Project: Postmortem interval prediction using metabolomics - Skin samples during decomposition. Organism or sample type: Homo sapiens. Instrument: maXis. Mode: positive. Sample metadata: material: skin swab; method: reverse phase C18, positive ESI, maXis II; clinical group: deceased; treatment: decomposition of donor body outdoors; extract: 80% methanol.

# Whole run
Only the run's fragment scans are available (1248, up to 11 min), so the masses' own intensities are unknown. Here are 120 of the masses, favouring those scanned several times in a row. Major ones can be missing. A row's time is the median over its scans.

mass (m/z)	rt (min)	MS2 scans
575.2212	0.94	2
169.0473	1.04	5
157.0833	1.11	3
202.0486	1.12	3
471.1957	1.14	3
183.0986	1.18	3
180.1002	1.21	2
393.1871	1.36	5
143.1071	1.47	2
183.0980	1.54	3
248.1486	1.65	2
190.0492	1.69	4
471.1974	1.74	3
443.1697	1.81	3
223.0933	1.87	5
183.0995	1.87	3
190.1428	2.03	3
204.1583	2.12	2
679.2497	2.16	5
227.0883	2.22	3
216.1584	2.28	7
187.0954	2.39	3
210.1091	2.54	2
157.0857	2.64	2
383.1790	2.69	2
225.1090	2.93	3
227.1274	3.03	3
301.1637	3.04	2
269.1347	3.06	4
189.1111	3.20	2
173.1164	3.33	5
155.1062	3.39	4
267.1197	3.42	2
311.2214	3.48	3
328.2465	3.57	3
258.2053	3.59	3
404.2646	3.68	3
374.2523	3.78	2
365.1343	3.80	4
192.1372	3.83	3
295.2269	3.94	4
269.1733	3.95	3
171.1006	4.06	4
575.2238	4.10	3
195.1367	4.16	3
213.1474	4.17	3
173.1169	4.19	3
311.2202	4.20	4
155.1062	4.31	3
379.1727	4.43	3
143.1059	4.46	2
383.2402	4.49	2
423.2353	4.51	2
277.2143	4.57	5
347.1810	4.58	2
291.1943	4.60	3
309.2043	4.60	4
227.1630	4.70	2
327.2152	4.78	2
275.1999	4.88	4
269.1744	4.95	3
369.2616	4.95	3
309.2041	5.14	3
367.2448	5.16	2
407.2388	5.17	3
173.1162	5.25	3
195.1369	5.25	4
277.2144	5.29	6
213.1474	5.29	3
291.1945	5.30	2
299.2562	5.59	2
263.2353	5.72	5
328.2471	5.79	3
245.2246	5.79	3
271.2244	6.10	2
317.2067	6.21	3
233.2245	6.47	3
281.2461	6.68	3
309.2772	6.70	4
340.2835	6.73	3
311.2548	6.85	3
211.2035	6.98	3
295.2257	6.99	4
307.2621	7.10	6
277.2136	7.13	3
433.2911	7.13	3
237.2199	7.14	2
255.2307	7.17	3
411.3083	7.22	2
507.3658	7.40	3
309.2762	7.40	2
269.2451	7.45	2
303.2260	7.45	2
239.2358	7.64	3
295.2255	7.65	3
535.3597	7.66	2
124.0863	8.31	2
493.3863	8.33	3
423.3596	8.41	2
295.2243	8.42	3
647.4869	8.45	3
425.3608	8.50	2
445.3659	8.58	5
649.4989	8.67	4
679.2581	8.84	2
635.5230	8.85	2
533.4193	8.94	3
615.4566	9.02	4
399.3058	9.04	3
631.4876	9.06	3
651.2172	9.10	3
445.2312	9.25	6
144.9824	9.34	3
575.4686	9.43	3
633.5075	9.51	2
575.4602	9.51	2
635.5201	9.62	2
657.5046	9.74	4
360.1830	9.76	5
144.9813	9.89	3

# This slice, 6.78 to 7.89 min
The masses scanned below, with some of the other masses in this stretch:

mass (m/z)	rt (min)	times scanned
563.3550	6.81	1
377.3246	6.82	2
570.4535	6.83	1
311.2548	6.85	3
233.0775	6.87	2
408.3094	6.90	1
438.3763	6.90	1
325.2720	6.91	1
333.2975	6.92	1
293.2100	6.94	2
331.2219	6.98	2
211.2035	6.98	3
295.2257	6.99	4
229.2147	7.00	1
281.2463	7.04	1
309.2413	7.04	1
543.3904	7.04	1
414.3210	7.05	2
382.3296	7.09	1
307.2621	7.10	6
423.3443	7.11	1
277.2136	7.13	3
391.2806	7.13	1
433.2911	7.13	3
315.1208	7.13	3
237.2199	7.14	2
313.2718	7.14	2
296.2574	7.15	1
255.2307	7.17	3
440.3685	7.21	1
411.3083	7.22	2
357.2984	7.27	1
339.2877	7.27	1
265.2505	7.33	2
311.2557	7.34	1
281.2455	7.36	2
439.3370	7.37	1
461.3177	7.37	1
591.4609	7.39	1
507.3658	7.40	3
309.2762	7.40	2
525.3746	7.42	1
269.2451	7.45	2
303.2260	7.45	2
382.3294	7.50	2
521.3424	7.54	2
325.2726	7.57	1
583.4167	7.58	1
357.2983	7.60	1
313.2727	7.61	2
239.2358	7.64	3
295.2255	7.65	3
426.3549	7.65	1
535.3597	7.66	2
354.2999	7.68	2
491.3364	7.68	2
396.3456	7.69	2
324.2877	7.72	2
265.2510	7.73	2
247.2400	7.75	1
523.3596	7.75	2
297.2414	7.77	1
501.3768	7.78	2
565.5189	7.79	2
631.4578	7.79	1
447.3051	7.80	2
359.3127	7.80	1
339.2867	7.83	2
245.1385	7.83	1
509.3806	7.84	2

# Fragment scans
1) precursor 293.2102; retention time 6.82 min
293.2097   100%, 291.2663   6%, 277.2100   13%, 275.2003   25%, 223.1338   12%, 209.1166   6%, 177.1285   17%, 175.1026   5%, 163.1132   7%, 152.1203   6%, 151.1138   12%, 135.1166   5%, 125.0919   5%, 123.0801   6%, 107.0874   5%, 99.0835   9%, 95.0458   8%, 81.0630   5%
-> Precursor loses H2O to 275.2003. Assigned ions: 275.2003 C18H27O2+, 177.1285 C12H17O+. Tentative composition C18H29O3+.

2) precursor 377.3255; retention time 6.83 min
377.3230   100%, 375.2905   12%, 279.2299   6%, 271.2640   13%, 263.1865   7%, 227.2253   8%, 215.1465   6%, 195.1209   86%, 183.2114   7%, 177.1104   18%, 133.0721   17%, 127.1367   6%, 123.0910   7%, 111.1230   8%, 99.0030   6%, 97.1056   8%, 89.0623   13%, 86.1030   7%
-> C21H45O5+; most likely C21H44O5 as [M+H]+. No structure assigned. This scan alone may not settle the call. Confidence 0.87.
Structure candidates for C21H44O5 [M+H]+, most likely first:
  2-[2-[2-(2-tridecoxyethoxy)ethoxy]ethoxy]ethanol, CCCCCCCCCCCCCOCCOCCOCCOCCO (0.31)
  1-[2-[2-[2-(2-pentoxyethoxy)ethoxy]ethoxy]ethoxy]octane, CCCCCCCCOCCOCCOCCOCCOCCCCC (0.03)
  none of these (0.66)

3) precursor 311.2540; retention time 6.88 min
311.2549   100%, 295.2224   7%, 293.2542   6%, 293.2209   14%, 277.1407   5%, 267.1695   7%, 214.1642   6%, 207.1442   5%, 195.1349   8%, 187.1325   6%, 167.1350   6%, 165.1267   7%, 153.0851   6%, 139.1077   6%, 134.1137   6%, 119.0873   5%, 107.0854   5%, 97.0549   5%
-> Tentative composition C19H35O3+. This scan alone may not settle the call.

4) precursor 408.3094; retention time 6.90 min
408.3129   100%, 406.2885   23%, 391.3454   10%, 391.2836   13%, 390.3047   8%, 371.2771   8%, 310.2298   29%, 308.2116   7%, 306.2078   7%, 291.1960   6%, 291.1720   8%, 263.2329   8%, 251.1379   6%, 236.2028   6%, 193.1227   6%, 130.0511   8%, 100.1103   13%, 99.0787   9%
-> Precursor loses NH3 to 391.2836. Fragments: 391.2836 C24H39O4+, 390.3047 C24H40NO3+, 306.2078 C18H28NO3+, 130.0511 C5H8NO3+. Tentative composition C24H42NO4+.

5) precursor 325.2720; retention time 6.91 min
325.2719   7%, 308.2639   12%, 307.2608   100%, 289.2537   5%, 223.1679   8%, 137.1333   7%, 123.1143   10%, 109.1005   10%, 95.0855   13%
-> Composition C20H37O3+; not identified further. Confidence 1.00.

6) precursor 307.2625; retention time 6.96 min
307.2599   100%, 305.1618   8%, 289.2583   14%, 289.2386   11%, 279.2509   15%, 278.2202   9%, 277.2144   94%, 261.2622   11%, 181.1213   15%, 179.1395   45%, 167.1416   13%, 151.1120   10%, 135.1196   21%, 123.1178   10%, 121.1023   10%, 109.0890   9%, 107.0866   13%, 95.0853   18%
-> Peaks explained: 277.2144 C18H29O2+, 181.1213 C11H17O2+, 95.0853 C7H11+. Tentative composition C20H35O2+. Confidence 0.89.

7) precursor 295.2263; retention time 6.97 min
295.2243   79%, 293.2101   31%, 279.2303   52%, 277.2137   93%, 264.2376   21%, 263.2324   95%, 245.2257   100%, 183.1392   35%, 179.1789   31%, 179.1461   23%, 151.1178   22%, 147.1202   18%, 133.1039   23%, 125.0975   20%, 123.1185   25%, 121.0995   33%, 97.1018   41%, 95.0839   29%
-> Assigned product ions: 277.2137 C18H29O2+, 183.1392 C11H19O2+, 121.0995 C9H13+, 97.1018 C7H13+. Tentative composition C18H31O3+.

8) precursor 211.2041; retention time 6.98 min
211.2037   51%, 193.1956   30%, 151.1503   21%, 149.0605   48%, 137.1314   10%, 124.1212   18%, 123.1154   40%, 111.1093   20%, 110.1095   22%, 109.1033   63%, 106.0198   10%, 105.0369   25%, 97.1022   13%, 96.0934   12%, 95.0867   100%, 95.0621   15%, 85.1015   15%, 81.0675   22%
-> Precursor loses H2O to 193.1956. Assigned ions: 193.1956 C14H25+, 137.1314 C10H17+, 123.1154 C9H15+, 97.1022 C7H13+, 95.0867 C7H11+, 85.1015 C6H13+. Tentative composition C14H27O+.

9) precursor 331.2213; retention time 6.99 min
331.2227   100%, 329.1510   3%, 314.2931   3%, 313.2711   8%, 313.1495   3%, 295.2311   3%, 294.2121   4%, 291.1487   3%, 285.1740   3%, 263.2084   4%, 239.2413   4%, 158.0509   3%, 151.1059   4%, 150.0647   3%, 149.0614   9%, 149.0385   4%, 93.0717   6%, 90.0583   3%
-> Tentative composition C19H32NaO3+. Another ion of the same compound would help confirm this.

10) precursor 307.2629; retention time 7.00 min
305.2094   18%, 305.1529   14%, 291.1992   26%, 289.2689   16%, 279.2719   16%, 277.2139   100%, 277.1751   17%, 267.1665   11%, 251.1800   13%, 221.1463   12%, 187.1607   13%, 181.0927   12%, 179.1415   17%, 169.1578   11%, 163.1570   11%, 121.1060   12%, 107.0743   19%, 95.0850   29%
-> Tentative formulas, best first: C20H35O2+ 0.27. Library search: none.

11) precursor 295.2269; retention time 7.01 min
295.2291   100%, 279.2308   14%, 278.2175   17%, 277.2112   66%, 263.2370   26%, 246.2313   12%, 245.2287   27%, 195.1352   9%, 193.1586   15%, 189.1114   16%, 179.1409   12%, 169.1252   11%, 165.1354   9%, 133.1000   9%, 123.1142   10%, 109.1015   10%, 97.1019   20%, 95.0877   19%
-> Assigned ions: 193.1586 C13H21O+, 133.1000 C10H13+, 109.1015 C8H13+, 97.1019 C7H13+. Tentative composition C18H31O3+.

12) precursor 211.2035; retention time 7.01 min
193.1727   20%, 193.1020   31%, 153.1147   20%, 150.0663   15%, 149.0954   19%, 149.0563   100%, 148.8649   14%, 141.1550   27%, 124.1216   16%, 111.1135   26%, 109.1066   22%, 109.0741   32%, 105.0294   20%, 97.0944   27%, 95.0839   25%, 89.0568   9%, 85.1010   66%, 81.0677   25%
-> Composition C14H27O+; not identified further. This scan alone may not settle the call. Much of the strong signal is not assigned to this ion.

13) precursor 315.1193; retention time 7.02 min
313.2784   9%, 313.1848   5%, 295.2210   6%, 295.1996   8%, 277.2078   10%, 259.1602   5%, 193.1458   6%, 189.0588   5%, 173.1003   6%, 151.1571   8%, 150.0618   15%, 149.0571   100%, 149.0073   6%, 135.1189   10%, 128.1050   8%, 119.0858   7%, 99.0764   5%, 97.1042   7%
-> Tentative composition C18H19O5+. This scan alone may not settle the call. Much of the strong signal is not assigned to this ion.

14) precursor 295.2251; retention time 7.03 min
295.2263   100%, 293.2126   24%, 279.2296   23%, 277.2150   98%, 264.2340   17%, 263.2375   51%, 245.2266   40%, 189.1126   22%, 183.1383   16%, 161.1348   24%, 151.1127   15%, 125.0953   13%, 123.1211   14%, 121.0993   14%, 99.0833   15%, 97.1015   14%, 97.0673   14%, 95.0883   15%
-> Precursor loses H2O to 277.2150. Composition C18H31O3+; not identified further.

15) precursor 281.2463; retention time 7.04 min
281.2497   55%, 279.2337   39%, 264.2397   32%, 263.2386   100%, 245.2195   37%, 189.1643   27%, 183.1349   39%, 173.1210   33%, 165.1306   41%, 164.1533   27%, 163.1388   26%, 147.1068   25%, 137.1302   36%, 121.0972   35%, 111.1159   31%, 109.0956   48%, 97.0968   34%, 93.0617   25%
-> Precursor loses H2O to 263.2386. Fragment formulas: 263.2386 C18H31O+, 111.1159 C8H15+. Tentative composition C18H33O2+. Much of the strong signal is not assigned to this ion.

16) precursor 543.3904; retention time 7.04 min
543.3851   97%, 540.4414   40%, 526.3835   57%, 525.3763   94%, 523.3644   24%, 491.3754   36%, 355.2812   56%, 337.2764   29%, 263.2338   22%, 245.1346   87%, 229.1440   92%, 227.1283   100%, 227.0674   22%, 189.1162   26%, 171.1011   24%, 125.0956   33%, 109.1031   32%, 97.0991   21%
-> Tentative formulas, best first: C31H51N4O4+ 0.15. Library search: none.

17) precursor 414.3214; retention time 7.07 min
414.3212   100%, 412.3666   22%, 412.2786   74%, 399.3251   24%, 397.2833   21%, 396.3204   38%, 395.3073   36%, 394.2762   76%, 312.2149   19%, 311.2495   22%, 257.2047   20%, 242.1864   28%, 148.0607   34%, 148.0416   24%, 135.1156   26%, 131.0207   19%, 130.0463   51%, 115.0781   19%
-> Tentative composition C23H44NO5+. This scan alone may not settle the call.

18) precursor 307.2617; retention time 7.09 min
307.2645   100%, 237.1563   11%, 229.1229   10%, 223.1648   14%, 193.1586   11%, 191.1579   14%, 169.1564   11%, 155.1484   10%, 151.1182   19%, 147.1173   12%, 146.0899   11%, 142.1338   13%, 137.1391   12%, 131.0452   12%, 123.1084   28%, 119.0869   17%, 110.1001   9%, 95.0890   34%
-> Fragment formulas: 193.1586 C13H21O+, 147.1173 C11H15+, 119.0869 C9H11+. Tentative composition C20H35O2+.

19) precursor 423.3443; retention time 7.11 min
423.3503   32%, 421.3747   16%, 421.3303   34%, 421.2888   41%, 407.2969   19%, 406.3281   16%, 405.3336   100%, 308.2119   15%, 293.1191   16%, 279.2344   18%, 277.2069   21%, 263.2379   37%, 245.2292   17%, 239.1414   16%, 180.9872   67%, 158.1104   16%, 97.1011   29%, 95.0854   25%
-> Precursor loses H2O to 405.3336. Tentative composition C26H47O4+. This scan alone may not settle the call.

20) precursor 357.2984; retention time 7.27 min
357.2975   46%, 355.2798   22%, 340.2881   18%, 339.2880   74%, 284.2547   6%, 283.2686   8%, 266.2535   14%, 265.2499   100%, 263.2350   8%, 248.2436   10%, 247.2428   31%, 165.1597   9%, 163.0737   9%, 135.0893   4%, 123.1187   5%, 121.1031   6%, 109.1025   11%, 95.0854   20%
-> C21H40O4, [M+H]+: MG 18:1 or an isomer (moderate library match).

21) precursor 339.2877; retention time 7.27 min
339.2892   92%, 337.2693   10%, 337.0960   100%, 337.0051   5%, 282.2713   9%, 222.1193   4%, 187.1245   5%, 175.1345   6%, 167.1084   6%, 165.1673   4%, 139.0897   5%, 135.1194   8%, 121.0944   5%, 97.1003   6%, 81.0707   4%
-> Tentative composition C21H39O3+. This scan alone may not settle the call.

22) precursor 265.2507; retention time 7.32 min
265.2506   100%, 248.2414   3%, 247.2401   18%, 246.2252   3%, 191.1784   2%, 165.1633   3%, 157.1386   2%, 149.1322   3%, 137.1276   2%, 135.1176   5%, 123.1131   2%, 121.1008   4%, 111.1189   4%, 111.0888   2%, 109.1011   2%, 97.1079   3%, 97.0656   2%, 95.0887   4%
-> Fragments: 247.2401 C18H31+, 135.1176 C10H15+, 121.1008 C9H13+. Composition C18H33O+; not identified further. Confidence 0.98.

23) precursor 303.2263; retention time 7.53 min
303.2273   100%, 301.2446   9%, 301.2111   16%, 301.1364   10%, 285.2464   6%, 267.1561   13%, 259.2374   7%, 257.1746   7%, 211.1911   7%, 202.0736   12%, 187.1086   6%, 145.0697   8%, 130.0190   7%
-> Precursor loses CO2 to 259.2374. Composition C18H32NaO2+; not identified further. Another ion of the same compound would help confirm this.

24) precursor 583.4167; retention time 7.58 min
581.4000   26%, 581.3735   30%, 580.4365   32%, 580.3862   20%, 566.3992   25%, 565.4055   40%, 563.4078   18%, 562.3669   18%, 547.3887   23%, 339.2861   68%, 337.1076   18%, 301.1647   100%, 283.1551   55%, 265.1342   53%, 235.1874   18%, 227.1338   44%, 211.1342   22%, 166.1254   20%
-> Precursor loses H2O to 565.4055. Formula: undetermined. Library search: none.

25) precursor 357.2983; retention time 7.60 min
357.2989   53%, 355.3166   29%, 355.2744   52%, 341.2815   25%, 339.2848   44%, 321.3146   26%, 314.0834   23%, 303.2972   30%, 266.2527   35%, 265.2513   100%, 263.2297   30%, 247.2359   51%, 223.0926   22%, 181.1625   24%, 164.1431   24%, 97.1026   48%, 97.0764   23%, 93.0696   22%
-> Fragment formulas: 265.2513 C18H33O+, 97.1026 C7H13+, 93.0696 C7H9+. Tentative composition C21H41O4+. Much of the strong signal is not assigned to this ion.

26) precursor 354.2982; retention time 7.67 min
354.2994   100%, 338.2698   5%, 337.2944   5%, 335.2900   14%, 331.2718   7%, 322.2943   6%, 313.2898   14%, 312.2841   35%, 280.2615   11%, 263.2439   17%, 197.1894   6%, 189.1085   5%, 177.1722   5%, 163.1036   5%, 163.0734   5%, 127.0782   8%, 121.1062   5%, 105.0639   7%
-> Tentative composition C21H40NO3+. Another ion of the same compound would help confirm this.

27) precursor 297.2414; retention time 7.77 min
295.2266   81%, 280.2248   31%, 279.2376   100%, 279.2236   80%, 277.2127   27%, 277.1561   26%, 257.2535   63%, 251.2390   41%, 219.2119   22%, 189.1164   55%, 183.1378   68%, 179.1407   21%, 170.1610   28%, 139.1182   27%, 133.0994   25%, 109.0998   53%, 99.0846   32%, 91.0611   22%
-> Precursor loses CH2O2 to 251.2390. Tentative composition C18H33O3+. Much of the strong signal is not assigned to this ion.

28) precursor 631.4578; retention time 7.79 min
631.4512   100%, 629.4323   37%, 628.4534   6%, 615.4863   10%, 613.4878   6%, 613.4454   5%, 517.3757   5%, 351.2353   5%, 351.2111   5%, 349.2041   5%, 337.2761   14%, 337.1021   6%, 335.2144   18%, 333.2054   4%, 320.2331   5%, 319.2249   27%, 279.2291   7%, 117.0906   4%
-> Precursor loses H2O to 613.4454. Formula: undetermined. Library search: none.

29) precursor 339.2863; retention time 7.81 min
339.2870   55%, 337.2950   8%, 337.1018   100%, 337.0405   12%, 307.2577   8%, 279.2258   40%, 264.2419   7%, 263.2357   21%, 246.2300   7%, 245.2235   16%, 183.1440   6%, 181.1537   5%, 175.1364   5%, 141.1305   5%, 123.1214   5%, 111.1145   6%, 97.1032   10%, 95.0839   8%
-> Tentative composition C21H39O3+. This scan alone may not settle the call. Much of the strong signal is not assigned to this ion.

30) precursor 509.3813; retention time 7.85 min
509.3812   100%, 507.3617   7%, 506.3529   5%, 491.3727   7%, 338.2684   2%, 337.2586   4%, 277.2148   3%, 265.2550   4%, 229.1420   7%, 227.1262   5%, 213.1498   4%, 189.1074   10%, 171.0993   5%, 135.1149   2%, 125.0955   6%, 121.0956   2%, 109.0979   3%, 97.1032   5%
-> Precursor loses H2O to 491.3727. Tentative composition C30H53O6+. This scan alone may not settle the call.

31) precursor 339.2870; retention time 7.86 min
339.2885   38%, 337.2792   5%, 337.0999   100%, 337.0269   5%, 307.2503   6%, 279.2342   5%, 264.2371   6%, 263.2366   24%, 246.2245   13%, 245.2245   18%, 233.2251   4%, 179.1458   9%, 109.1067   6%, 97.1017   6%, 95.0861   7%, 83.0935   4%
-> Fragments with one fitting formula: 97.1017 C7H13+, 95.0861 C7H11+. Formula: undetermined. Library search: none.

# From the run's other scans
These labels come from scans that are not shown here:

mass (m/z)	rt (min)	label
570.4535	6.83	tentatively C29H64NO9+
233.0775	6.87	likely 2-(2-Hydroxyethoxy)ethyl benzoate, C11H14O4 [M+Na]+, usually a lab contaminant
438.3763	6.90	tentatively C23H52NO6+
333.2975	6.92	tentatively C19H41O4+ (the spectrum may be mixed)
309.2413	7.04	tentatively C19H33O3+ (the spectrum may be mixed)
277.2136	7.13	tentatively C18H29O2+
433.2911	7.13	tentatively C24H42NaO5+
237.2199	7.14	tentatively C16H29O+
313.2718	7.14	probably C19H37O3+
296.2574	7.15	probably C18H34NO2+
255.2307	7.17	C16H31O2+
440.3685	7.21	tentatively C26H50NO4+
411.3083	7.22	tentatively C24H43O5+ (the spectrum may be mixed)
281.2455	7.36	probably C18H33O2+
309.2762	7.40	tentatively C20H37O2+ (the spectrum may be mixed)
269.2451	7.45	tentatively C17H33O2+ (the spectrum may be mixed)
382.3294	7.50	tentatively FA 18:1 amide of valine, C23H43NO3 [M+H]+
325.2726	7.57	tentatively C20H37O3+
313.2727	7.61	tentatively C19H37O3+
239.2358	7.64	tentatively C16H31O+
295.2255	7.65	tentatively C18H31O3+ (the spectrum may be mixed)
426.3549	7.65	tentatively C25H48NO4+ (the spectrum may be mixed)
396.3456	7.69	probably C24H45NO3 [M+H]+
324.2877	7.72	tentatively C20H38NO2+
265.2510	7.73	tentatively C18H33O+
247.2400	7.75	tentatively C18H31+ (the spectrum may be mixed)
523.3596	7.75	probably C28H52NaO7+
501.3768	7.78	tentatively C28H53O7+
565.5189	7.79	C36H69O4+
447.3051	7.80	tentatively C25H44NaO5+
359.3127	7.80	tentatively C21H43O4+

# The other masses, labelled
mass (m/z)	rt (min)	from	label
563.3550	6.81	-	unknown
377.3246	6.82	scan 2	probably C21H44O5 [M+H]+
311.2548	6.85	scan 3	tentatively C19H35O3+
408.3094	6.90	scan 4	tentatively C24H42NO4+
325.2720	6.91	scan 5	C20H37O3+
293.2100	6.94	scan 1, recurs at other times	tentatively C18H29O3+ (perhaps background, or a peak's tail)
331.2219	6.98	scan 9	tentatively C19H32NaO3+
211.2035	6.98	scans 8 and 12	tentatively C14H27O+
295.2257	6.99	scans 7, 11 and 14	tentatively C18H31O3+
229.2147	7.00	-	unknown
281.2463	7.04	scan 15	tentatively C18H33O2+ (the spectrum may be mixed)
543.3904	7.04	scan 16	unknown
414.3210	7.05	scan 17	tentatively C23H44NO5+
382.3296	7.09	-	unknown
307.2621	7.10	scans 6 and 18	tentatively C20H35O2+
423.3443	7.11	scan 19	tentatively C26H47O4+
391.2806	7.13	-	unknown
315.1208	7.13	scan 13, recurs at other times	tentatively C18H19O5+ (the spectrum may be mixed) (perhaps background, or a peak's tail)
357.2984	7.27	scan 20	tentatively MG 18:1 or an isomer, C21H40O4 [M+H]+
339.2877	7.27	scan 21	tentatively C21H39O3+
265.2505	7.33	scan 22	C18H33O+
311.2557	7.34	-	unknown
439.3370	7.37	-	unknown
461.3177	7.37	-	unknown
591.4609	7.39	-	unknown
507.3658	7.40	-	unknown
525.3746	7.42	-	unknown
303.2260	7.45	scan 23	probably C18H32NaO2+
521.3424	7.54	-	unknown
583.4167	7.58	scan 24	unknown
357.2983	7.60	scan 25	tentatively C21H41O4+ (the spectrum may be mixed)
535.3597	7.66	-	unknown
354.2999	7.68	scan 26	tentatively C21H40NO3+
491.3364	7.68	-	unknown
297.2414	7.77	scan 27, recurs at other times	tentatively C18H33O3+ (the spectrum may be mixed) (perhaps background, or a peak's tail)
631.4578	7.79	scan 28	unknown
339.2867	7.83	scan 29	tentatively C21H39O3+ (the spectrum may be mixed)
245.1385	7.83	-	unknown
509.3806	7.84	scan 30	tentatively C30H53O6+